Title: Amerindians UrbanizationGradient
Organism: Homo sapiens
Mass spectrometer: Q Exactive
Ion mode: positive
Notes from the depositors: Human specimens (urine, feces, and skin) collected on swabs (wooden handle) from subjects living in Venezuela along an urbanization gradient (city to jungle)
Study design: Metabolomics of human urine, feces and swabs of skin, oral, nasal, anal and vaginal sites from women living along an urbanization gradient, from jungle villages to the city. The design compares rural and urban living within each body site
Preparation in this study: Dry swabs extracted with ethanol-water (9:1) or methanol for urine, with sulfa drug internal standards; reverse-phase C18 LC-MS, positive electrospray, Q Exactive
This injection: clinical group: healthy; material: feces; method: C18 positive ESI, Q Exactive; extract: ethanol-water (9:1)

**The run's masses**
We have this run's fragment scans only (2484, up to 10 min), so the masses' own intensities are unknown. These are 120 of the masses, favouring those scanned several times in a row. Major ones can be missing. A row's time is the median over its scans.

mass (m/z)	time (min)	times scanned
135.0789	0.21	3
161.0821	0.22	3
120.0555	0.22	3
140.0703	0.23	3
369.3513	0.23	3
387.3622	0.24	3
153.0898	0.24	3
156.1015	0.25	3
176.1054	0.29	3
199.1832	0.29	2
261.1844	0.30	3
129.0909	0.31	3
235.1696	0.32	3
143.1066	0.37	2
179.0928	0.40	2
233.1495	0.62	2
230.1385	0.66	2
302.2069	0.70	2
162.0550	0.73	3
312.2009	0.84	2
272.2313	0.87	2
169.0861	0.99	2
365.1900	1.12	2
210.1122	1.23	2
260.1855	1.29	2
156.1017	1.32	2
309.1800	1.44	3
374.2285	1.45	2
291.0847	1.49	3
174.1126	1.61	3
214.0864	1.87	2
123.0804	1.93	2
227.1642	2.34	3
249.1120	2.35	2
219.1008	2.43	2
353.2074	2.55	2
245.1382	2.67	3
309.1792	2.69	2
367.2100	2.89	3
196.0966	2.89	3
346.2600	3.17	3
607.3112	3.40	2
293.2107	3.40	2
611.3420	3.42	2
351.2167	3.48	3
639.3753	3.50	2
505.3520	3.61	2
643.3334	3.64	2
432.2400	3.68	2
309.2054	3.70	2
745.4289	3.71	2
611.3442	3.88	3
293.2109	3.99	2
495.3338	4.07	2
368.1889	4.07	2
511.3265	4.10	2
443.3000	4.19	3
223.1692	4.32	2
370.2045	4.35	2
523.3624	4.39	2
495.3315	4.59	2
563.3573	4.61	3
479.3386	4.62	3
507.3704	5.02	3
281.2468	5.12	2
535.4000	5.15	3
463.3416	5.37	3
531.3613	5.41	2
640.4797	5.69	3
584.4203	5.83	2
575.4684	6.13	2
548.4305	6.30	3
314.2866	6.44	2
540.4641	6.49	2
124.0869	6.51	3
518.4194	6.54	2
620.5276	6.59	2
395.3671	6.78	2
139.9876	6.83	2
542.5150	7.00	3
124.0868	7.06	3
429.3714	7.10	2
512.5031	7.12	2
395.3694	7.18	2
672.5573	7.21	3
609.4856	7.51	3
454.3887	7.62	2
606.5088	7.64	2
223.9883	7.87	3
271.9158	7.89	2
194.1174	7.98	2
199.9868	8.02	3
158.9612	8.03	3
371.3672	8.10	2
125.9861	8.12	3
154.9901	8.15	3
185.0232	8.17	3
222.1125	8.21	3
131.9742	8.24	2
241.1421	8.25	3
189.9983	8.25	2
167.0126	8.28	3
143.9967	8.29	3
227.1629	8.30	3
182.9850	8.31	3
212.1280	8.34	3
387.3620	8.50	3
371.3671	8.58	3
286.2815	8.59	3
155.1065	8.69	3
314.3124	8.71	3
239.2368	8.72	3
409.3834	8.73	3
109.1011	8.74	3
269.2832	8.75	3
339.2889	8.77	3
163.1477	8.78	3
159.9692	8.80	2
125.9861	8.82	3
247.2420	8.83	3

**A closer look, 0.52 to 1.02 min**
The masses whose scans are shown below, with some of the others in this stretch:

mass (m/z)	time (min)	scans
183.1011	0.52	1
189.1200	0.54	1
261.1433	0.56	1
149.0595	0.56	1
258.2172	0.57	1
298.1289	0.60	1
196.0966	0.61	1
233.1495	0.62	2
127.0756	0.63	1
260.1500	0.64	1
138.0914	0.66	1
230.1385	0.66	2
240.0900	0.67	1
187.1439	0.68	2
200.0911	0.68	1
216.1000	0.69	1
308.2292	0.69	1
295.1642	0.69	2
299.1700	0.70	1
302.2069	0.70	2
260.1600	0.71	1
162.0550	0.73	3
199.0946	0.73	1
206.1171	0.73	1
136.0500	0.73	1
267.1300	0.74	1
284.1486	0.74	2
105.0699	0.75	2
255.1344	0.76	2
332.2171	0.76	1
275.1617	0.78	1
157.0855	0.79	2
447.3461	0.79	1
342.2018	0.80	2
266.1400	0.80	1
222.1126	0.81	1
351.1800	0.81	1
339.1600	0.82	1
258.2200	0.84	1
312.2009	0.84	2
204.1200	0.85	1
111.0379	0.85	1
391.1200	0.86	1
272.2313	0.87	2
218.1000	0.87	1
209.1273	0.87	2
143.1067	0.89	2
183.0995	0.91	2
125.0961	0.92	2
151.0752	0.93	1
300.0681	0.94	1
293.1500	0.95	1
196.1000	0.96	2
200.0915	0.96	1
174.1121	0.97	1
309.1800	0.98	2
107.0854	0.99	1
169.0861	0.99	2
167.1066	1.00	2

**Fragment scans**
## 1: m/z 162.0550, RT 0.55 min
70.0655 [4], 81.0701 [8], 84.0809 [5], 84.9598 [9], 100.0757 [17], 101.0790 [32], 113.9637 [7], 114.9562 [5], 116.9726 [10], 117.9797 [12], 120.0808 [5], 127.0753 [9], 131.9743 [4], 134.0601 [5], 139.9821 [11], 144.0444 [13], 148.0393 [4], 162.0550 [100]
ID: Best ion formula, uncertain: C9H8NO2+.

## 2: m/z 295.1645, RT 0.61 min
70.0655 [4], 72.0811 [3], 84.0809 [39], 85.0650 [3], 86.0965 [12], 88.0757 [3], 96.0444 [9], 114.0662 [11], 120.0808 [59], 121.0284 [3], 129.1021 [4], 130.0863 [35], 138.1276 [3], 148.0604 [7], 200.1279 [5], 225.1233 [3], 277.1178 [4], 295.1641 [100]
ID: Ion C15H23N2O4+, likely [M+H]+ of C15H22N2O4; structure open. Confidence 0.78.
Peak formulas, by exact mass:
- 70.0655 C4H8N+
- 72.0811 C4H10N+
- 84.0809 C5H10N+
- 85.0650 C5H9O+
- 86.0965 C5H12N+
- 88.0757 C4H10NO+
- 96.0444 C5H6NO+
- 120.0808 C8H10N+
- 121.0284 C7H5O2+
- 129.1021 C6H13N2O+
- 130.0863 C6H12NO2+
- 138.1276 C9H16N+
- 148.0604 C5H10NO4+
- 200.1279 C10H18NO3+ (C5H5NO lost)
- 225.1233 C11H17N2O3+ (C4H6O lost)
- 295.1641 C15H23N2O4+ precursor
Candidates for C15H22N2O4 [M+H]+, with the chance of each:
- 0.10 NCCCCC(NC(Cc1ccccc1)C(=O)O)C(=O)O
- 0.08 2-(6-aminohexanoylamino)-3-(4-hydroxyphenyl)propanoic acid, NCCCCCC(=O)NC(Cc1ccc(O)cc1)C(=O)O
- 0.03 NCCCCC(NC(=O)CCc1ccc(O)cc1)C(=O)O (in silico)
- 0.79 none of these

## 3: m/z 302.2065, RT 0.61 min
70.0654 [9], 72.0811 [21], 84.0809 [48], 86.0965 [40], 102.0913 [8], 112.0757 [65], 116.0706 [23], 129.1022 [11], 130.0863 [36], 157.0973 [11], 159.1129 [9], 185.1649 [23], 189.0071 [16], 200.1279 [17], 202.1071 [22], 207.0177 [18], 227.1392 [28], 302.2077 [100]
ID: Ion C14H28N3O4+, likely [M+H]+ of C14H27N3O4; structure open. Confidence 0.92.
Peak formulas, by exact mass:
- 70.0654 C4H8N+
- 72.0811 C4H10N+
- 84.0809 C5H10N+
- 86.0965 C5H12N+
- 102.0913 C5H12NO+
- 112.0757 C6H10NO+
- 116.0706 C5H10NO2+
- 129.1022 C6H13N2O+
- 130.0863 C6H12NO2+
- 157.0973 C7H13N2O2+
- 159.1129 C7H15N2O2+
- 185.1649 C10H21N2O+
- 200.1279 C10H18NO3+
- 202.1071 C9H16NO4+
- 227.1392 C11H19N2O3+ (C3H9NO lost)
- 302.2077 C14H28N3O4+ precursor

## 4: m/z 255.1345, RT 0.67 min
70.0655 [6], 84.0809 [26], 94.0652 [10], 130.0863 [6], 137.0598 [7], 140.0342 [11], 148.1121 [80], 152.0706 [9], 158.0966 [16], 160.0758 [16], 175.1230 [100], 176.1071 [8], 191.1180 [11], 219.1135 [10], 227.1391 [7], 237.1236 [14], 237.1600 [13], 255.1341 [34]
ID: Tentatively pyrraline, NC(CCCCn1c(C=O)ccc1CO)C(=O)O or a related isomer (C12H18N2O4, [M+H]+). Confidence 0.67.
Peak formulas, by exact mass:
- 70.0655 C4H8N+
- 84.0809 C5H10N+
- 94.0652 C6H8N+
- 130.0863 C6H12NO2+
- 137.0598 C8H9O2+
- 140.0342 C6H6NO3+
- 148.1121 C10H14N+
- 152.0706 C8H10NO2+
- 158.0966 C11H12N+
- 160.0758 C10H10NO+
- 175.1230 C11H15N2+ (CH4O4 lost)
- 176.1071 C11H14NO+ (CH5NO3 lost)
- 191.1180 C11H15N2O+ (CH2O2 + H2O lost)
- 219.1135 C12H15N2O2+ (2 H2O lost)
- 227.1391 C11H19N2O3+ (CO lost)
- 237.1236 C12H17N2O3+ (H2O lost)
- 255.1341 C12H19N2O4+ precursor
Candidates for C12H18N2O4 [M+H]+, with the chance of each:
- 0.35 pyrraline, NC(CCCCn1c(C=O)ccc1CO)C(=O)O
- 0.65 none of these

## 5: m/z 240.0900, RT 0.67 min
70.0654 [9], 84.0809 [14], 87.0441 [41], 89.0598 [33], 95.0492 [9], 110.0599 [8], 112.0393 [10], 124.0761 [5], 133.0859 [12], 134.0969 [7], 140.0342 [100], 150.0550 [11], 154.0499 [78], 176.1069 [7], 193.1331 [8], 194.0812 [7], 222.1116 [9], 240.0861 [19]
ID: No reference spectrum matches. No formula scored well. Fragments with one fitting formula: 134.0969 C9H12N+, 89.0598 C4H9O2+, 87.0441 C4H7O2+, 84.0809 C5H10N+, 70.0654 C4H8N+.

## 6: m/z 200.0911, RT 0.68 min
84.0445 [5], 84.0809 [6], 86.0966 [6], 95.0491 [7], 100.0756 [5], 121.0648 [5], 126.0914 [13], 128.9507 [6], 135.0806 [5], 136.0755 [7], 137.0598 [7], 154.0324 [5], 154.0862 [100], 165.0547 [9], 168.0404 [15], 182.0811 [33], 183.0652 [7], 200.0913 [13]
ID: Best ion formula, uncertain: C9H14NO4+. Confidence 0.89.
Peak formulas, by exact mass:
- 84.0445 C4H6NO+
- 84.0809 C5H10N+
- 86.0966 C5H12N+
- 95.0491 C6H7O+
- 100.0756 C5H10NO+
- 121.0648 C8H9O+ (CH5NO3 lost)
- 126.0914 C7H12NO+ (C2H2O3 lost)
- 136.0755 C8H10NO+ (CH2O2 + H2O lost)
- 137.0598 C8H9O2+ (CH5NO2 lost)
- 154.0862 C8H12NO2+ (CH2O2 lost)
- 165.0547 C9H9O3+ (H2O + NH3 lost)
- 168.0404 C8H8O4+•
- 182.0811 C9H12NO3+ (H2O lost)
- 183.0652 C9H11O4+ (NH3 lost)
- 200.0913 C9H14NO4+ precursor

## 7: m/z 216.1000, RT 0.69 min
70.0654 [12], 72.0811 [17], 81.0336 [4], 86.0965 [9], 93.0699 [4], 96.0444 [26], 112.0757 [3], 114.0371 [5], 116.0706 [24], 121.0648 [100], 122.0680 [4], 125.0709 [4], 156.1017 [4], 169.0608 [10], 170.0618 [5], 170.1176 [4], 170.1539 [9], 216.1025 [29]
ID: The ion is C11H15NNaO2+. This ion alone may not settle the call. Confidence 0.92.
Peak formulas, by exact mass:
- 70.0654 C4H8N+
- 72.0811 C4H10N+
- 81.0336 C5H5O+
- 86.0965 C5H12N+
- 93.0699 C7H9+
- 96.0444 C5H6NO+
- 116.0706 C5H10NO2+
- 121.0648 C8H9O+ (C3H6NNaO lost)

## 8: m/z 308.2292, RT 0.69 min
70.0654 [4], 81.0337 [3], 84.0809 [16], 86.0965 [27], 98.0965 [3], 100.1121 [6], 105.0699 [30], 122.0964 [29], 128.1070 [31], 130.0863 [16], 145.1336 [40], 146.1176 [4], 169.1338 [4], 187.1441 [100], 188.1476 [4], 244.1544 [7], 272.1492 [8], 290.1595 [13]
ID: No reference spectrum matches. No formula scored well. Fragments with one fitting formula: 105.0699 C8H9+, 100.1121 C6H14N+, 86.0965 C5H12N+, 84.0809 C5H10N+.

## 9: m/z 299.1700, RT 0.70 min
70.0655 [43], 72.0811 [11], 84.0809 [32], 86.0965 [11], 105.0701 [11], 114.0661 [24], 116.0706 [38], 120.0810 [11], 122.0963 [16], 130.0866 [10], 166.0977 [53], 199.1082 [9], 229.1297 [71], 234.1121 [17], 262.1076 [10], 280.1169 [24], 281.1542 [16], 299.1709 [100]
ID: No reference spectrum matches. Candidate ion formulas, none certain: C13H23N4O4+, score 0.15. Fragments with one fitting formula: 122.0963 C8H12N+, 120.0810 C8H10N+, 116.0706 C5H10NO2+, 105.0701 C8H9+, 86.0965 C5H12N+, 84.0809 C5H10N+, 72.0811 C4H10N+, 70.0655 C4H8N+.

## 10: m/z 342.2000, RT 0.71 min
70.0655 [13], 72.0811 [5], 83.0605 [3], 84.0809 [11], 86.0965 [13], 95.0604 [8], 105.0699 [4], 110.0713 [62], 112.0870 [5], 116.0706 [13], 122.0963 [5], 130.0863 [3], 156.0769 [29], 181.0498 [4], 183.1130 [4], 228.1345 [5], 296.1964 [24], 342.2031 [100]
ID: Formula C16H27N3O5 ([M+H]+), rings plus double bonds: 5. No structure assigned.
Peak formulas, by exact mass:
- 70.0655 C4H8N+
- 72.0811 C4H10N+
- 83.0605 C4H7N2+
- 84.0809 C5H10N+
- 86.0965 C5H12N+
- 95.0604 C5H7N2+
- 105.0699 C8H9+
- 110.0713 C5H8N3+
- 112.0870 C5H10N3+
- 116.0706 C5H10NO2+
- 122.0963 C8H12N+
- 130.0863 C6H12NO2+
- 156.0769 C6H10N3O2+
- 181.0498 C9H9O4+
- 183.1130 C9H15N2O2+
- 228.1345 C10H18N3O3+
- 296.1964 C15H26N3O3+ (CH2O2 lost)
- 342.2031 C16H28N3O5+ precursor

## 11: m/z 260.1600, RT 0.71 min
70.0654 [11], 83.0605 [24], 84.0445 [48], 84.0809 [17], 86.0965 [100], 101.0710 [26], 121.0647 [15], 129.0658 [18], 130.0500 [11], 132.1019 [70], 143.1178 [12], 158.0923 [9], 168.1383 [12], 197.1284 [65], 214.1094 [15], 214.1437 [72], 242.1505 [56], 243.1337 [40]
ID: Ion C11H22N3O4+, likely [M+H]+ of C11H21N3O4; structure open. Confidence 0.96.
Peak formulas, by exact mass:
- 70.0654 C4H8N+
- 83.0605 C4H7N2+
- 84.0445 C4H6NO+
- 84.0809 C5H10N+
- 86.0965 C5H12N+
- 101.0710 C4H9N2O+
- 121.0647 C8H9O+
- 129.0658 C5H9N2O2+
- 130.0500 C5H8NO3+
- 132.1019 C6H14NO2+
- 143.1178 C7H15N2O+
- 158.0923 C6H12N3O2+
- 168.1383 C10H18NO+ (CH4N2O3 lost)
- 197.1284 C10H17N2O2+ (CH5NO2 lost)
- 242.1505 C11H20N3O3+ (H2O lost)
- 243.1337 C11H19N2O4+ (NH3 lost)

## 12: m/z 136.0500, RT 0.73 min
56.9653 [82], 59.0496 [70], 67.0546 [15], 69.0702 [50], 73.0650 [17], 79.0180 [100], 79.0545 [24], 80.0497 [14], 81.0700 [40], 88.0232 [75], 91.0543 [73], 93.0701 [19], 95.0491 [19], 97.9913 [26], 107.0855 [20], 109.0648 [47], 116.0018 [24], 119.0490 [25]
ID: Best ion formula, uncertain: C6H6N3O+. This ion alone may not settle the call. Some main peaks are unassigned, so the spectrum may be mixed.

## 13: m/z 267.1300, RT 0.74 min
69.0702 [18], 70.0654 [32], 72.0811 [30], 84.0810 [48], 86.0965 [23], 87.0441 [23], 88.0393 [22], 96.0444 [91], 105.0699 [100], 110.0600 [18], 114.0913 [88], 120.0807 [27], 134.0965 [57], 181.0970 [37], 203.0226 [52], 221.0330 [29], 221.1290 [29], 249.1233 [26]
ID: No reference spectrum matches. Candidate ion formulas, none certain: C8H19N4O6+, score 0.10. Fragments with one fitting formula: 88.0393 C3H6NO2+, 87.0441 C4H7O2+, 86.0965 C5H12N+, 84.0810 C5H10N+, 72.0811 C4H10N+, 70.0654 C4H8N+, 69.0702 C5H9+.

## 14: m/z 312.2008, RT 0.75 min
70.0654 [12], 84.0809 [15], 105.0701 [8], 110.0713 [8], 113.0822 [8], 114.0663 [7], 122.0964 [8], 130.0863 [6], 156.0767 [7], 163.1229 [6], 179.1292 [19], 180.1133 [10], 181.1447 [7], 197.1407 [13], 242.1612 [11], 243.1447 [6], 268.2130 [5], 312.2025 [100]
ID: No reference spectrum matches. Candidate ion formulas, none certain: C13H30NO7+, score 0.11. Precursor loses CO2 to 268.2130. Fragments with one fitting formula: 122.0964 C8H12N+, 105.0701 C8H9+, 84.0809 C5H10N+, 70.0654 C4H8N+.

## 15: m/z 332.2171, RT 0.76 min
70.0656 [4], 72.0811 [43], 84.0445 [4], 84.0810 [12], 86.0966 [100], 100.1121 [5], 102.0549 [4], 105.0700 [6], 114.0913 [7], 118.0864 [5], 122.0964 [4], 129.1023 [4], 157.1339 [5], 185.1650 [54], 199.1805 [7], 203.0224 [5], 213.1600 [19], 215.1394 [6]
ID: Ion C15H30N3O5+, likely [M+H]+ of C15H29N3O5; structure open. Confidence 0.94.
Peak formulas, by exact mass:
- 70.0656 C4H8N+
- 72.0811 C4H10N+
- 84.0445 C4H6NO+
- 84.0810 C5H10N+
- 86.0966 C5H12N+
- 100.1121 C6H14N+
- 102.0549 C4H8NO2+
- 105.0700 C8H9+
- 114.0913 C6H12NO+
- 118.0864 C5H12NO2+
- 122.0964 C8H12N+
- 129.1023 C6H13N2O+
- 157.1339 C8H17N2O+
- 185.1650 C10H21N2O+
- 199.1805 C11H23N2O+
- 213.1600 C11H21N2O2+
- 215.1394 C10H19N2O3+
Candidates for C15H29N3O5 [M+H]+, with the chance of each:
- 0.09 Ile-Ile-Ser, CCC(C)C(N)C(=O)NC(C(=O)NC(CO)C(=O)O)C(C)CC
- 0.08 Ile-Leu-Ser, CCC(C)C(N)C(=O)NC(CC(C)C)C(=O)NC(CO)C(=O)O
- 0.07 Leu-Ile-Ser, CCC(C)C(NC(=O)C(N)CC(C)C)C(=O)NC(CO)C(=O)O
- 0.05 Leu-Leu-Ser, CC(C)CC(N)C(=O)NC(CC(C)C)C(=O)NC(CO)C(=O)O
- 0.71 none of these

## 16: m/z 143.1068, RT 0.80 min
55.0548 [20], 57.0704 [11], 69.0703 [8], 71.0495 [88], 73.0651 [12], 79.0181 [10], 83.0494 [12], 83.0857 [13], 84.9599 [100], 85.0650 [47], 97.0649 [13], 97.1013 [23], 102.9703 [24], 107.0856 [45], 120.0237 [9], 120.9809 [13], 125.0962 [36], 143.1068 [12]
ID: The ion is C8H15O2+. Confidence 1.00.
Peak formulas, by exact mass:
- 55.0548 C4H7+ (C4H8O2 lost)
- 57.0704 C4H9+ (C4H6O2 lost)
- 69.0703 C5H9+ (C3H6O2 lost)
- 71.0495 C4H7O+ (C4H8O lost)
- 73.0651 C4H9O+ (C4H6O lost)
- 83.0494 C5H7O+ (C3H8O lost)
- 83.0857 C6H11+ (C2H4O2 lost)
- 85.0650 C5H9O+ (C3H6O lost)
- 97.0649 C6H9O+ (C2H6O lost)
- 97.1013 C7H13+ (CH2O2 lost)
- 107.0856 C8H11+ (2 H2O lost)
- 125.0962 C8H13O+ (H2O lost)
- 143.1068 C8H15O2+ precursor

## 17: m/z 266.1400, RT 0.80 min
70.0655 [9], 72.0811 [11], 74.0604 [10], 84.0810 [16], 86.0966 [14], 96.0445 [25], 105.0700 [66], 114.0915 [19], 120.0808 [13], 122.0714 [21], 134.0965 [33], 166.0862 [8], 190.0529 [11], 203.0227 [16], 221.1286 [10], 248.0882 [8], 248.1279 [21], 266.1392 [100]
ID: Best ion formula, uncertain: C14H20NO4+. This spectrum alone may not be enough to confirm it. Confidence 0.71.
Peak formulas, by exact mass:
- 70.0655 C4H8N+
- 72.0811 C4H10N+
- 74.0604 C3H8NO+
- 84.0810 C5H10N+
- 86.0966 C5H12N+
- 96.0445 C5H6NO+
- 105.0700 C8H9+
- 114.0915 C6H12NO+
- 120.0808 C8H10N+
- 122.0714 C8H10O+•
- 134.0965 C9H12N+
- 166.0862 C9H12NO2+
- 248.1279 C14H18NO3+ (H2O lost)
- 266.1392 C14H20NO4+ precursor

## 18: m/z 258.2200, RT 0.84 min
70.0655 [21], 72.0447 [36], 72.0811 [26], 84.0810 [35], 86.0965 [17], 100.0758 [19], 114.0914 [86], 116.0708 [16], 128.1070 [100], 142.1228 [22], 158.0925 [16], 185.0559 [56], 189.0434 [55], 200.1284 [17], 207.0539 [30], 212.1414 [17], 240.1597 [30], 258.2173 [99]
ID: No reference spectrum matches. No formula scored well. Fragments with one fitting formula: 86.0965 C5H12N+, 84.0810 C5H10N+, 72.0811 C4H10N+, 70.0655 C4H8N+.

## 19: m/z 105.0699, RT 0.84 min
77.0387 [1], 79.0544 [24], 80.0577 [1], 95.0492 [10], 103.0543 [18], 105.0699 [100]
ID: The ion is C8H9+. May be an in-source fragment.

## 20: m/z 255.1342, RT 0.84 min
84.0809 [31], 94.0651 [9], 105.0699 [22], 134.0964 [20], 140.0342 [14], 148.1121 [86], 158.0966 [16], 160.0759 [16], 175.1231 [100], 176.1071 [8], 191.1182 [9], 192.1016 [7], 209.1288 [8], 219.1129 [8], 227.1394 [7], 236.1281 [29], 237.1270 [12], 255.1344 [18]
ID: [M+H]+ of C12H18N2O4; probably pyrraline, NC(CCCCn1c(C=O)ccc1CO)C(=O)O or a near isomer. Confidence 0.76.
Peak formulas, by exact mass:
- 84.0809 C5H10N+
- 94.0651 C6H8N+
- 105.0699 C8H9+
- 134.0964 C9H12N+
- 140.0342 C6H6NO3+
- 148.1121 C10H14N+
- 158.0966 C11H12N+
- 160.0759 C10H10NO+
- 175.1231 C11H15N2+ (CH4O4 lost)
- 176.1071 C11H14NO+ (CH5NO3 lost)
- 191.1182 C11H15N2O+ (CH2O2 + H2O lost)
- 192.1016 C11H14NO2+ (CH5NO2 lost)
- 209.1288 C11H17N2O2+ (CH2O2 lost)
- 219.1129 C12H15N2O2+ (2 H2O lost)
- 227.1394 C11H19N2O3+ (CO lost)
- 255.1344 C12H19N2O4+ precursor
Candidates for C12H18N2O4 [M+H]+, with the chance of each:
- 0.42 pyrraline, NC(CCCCn1c(C=O)ccc1CO)C(=O)O
- 0.58 none of these

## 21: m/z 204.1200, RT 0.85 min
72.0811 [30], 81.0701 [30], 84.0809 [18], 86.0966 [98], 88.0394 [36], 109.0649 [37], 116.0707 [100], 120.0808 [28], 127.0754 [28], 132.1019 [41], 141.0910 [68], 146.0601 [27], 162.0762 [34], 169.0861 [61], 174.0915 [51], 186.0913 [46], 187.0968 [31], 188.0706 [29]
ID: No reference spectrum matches. No formula scored well.

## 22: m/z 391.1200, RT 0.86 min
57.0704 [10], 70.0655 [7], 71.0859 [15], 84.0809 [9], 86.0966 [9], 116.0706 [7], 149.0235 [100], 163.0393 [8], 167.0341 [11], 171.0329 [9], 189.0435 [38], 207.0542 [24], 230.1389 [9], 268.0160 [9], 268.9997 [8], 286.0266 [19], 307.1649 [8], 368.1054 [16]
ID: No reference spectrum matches. No formula scored well. Fragments with one fitting formula: 116.0706 C5H10NO2+, 86.0966 C5H12N+, 84.0809 C5H10N+, 71.0859 C5H11+, 70.0655 C4H8N+, 57.0704 C4H9+.

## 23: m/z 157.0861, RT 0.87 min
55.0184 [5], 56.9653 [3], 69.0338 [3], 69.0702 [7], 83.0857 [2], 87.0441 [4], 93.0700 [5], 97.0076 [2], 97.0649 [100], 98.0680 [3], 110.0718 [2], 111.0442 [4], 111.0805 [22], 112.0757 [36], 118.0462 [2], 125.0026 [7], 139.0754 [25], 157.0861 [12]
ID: Ion C8H13O3+, likely [M+H]+ of C8H12O3; structure open. Confidence 0.87.
Peak formulas, by exact mass:
- 55.0184 C3H3O+
- 69.0702 C5H9+ (C3H4O3 lost)
- 87.0441 C4H7O2+ (C4H6O lost)
- 93.0700 C7H9+ (CH2O2 + H2O lost)
- 97.0649 C6H9O+ (C2H4O2 lost)
- 111.0805 C7H11O+ (CH2O2 lost)
- 139.0754 C8H11O2+ (H2O lost)
- 157.0861 C8H13O3+ precursor
Candidates for C8H12O3 [M+H]+, with the chance of each:
- 0.14 6-(2-oxopropyl)oxan-2-one, CC(=O)CC1CCCC(=O)O1
- 0.08 5-butanoyloxolan-2-one, CCCC(=O)C1CCC(=O)O1
- 0.04 3-(3-oxobutyl)oxolan-2-one, CC(=O)CCC1CCOC1=O
- 0.74 none of these

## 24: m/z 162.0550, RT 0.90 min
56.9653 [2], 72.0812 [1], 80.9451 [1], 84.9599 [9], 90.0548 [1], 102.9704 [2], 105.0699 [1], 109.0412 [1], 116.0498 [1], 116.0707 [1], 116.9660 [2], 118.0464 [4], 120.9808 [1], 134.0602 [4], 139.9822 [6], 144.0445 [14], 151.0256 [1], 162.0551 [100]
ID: Best ion formula, uncertain: C9H8NO2+.

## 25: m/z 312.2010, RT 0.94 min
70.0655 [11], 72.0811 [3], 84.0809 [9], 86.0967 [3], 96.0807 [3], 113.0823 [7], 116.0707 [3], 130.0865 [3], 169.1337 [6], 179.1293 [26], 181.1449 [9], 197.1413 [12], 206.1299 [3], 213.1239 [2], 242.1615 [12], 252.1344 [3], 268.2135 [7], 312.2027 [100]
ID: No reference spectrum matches. No formula scored well. Fragments with one fitting formula: 116.0707 C5H10NO2+, 96.0807 C6H10N+, 86.0967 C5H12N+, 84.0809 C5H10N+, 72.0811 C4H10N+, 70.0655 C4H8N+.

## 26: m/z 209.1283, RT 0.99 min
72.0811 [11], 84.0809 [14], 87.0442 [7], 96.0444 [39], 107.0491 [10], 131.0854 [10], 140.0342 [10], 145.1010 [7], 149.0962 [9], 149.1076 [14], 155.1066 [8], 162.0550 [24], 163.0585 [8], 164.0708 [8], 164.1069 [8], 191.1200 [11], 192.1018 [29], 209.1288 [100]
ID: Best ion formula, uncertain: C11H17N2O2+. This spectrum alone may not be enough to confirm it. Confidence 0.77.
Peak formulas, by exact mass:
- 72.0811 C4H10N+
- 84.0809 C5H10N+
- 87.0442 C4H7O2+
- 96.0444 C5H6NO+
- 107.0491 C7H7O+
- 131.0854 C10H11+ (CH6N2O2 lost)
- 149.0962 C10H13O+ (CH4N2O lost)
- 149.1076 C9H13N2+ (C2H4O2 lost)
- 155.1066 C9H15O2+ (C2H2N2 lost)
- 164.0708 C9H10NO2+ (C2H7N lost)
- 164.1069 C10H14NO+ (CH3NO lost)
- 192.1018 C11H14NO2+ (NH3 lost)
- 209.1288 C11H17N2O2+ precursor

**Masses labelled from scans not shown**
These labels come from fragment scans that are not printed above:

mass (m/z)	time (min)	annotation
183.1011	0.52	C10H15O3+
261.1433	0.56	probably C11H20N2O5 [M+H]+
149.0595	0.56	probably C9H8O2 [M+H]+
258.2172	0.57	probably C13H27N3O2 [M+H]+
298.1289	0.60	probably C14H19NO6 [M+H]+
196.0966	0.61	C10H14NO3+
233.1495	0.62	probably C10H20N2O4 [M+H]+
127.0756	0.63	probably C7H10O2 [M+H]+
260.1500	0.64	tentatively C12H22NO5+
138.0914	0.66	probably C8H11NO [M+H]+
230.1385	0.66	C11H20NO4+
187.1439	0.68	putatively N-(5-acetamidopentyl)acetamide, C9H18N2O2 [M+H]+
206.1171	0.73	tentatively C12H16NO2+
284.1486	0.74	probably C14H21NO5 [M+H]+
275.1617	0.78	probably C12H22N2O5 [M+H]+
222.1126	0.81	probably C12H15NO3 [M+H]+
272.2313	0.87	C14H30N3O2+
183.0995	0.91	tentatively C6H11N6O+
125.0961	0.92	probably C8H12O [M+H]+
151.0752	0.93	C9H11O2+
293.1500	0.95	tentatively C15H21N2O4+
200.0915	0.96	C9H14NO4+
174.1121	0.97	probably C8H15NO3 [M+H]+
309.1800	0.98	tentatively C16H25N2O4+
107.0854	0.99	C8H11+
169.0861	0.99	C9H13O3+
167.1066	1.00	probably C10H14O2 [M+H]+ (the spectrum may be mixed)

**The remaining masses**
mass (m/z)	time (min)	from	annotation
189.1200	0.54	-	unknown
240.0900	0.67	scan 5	unknown
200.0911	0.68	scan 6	tentatively C9H14NO4+
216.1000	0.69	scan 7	probably C11H15NNaO2+
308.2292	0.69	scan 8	unknown
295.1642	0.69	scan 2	probably C15H22N2O4 [M+H]+
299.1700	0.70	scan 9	unknown
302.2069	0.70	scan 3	probably C14H27N3O4 [M+H]+
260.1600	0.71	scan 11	probably C11H21N3O4 [M+H]+
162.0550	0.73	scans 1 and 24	tentatively C9H8NO2+
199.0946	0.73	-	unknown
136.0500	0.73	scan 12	tentatively C6H6N3O+ (the spectrum may be mixed)
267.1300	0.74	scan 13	unknown
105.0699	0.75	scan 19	probably C8H9+
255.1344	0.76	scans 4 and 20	likely pyrraline or an isomer, C12H18N2O4 [M+H]+
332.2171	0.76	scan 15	probably C15H29N3O5 [M+H]+
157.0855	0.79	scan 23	probably C8H12O3 [M+H]+
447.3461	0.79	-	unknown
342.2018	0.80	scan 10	probably C16H27N3O5 [M+H]+
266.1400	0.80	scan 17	tentatively C14H20NO4+
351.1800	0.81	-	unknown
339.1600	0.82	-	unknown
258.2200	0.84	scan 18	unknown
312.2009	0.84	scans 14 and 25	unknown
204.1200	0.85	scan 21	unknown
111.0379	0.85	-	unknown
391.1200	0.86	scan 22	unknown
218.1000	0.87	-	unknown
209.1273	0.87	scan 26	tentatively C11H17N2O2+
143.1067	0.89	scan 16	C8H15O2+
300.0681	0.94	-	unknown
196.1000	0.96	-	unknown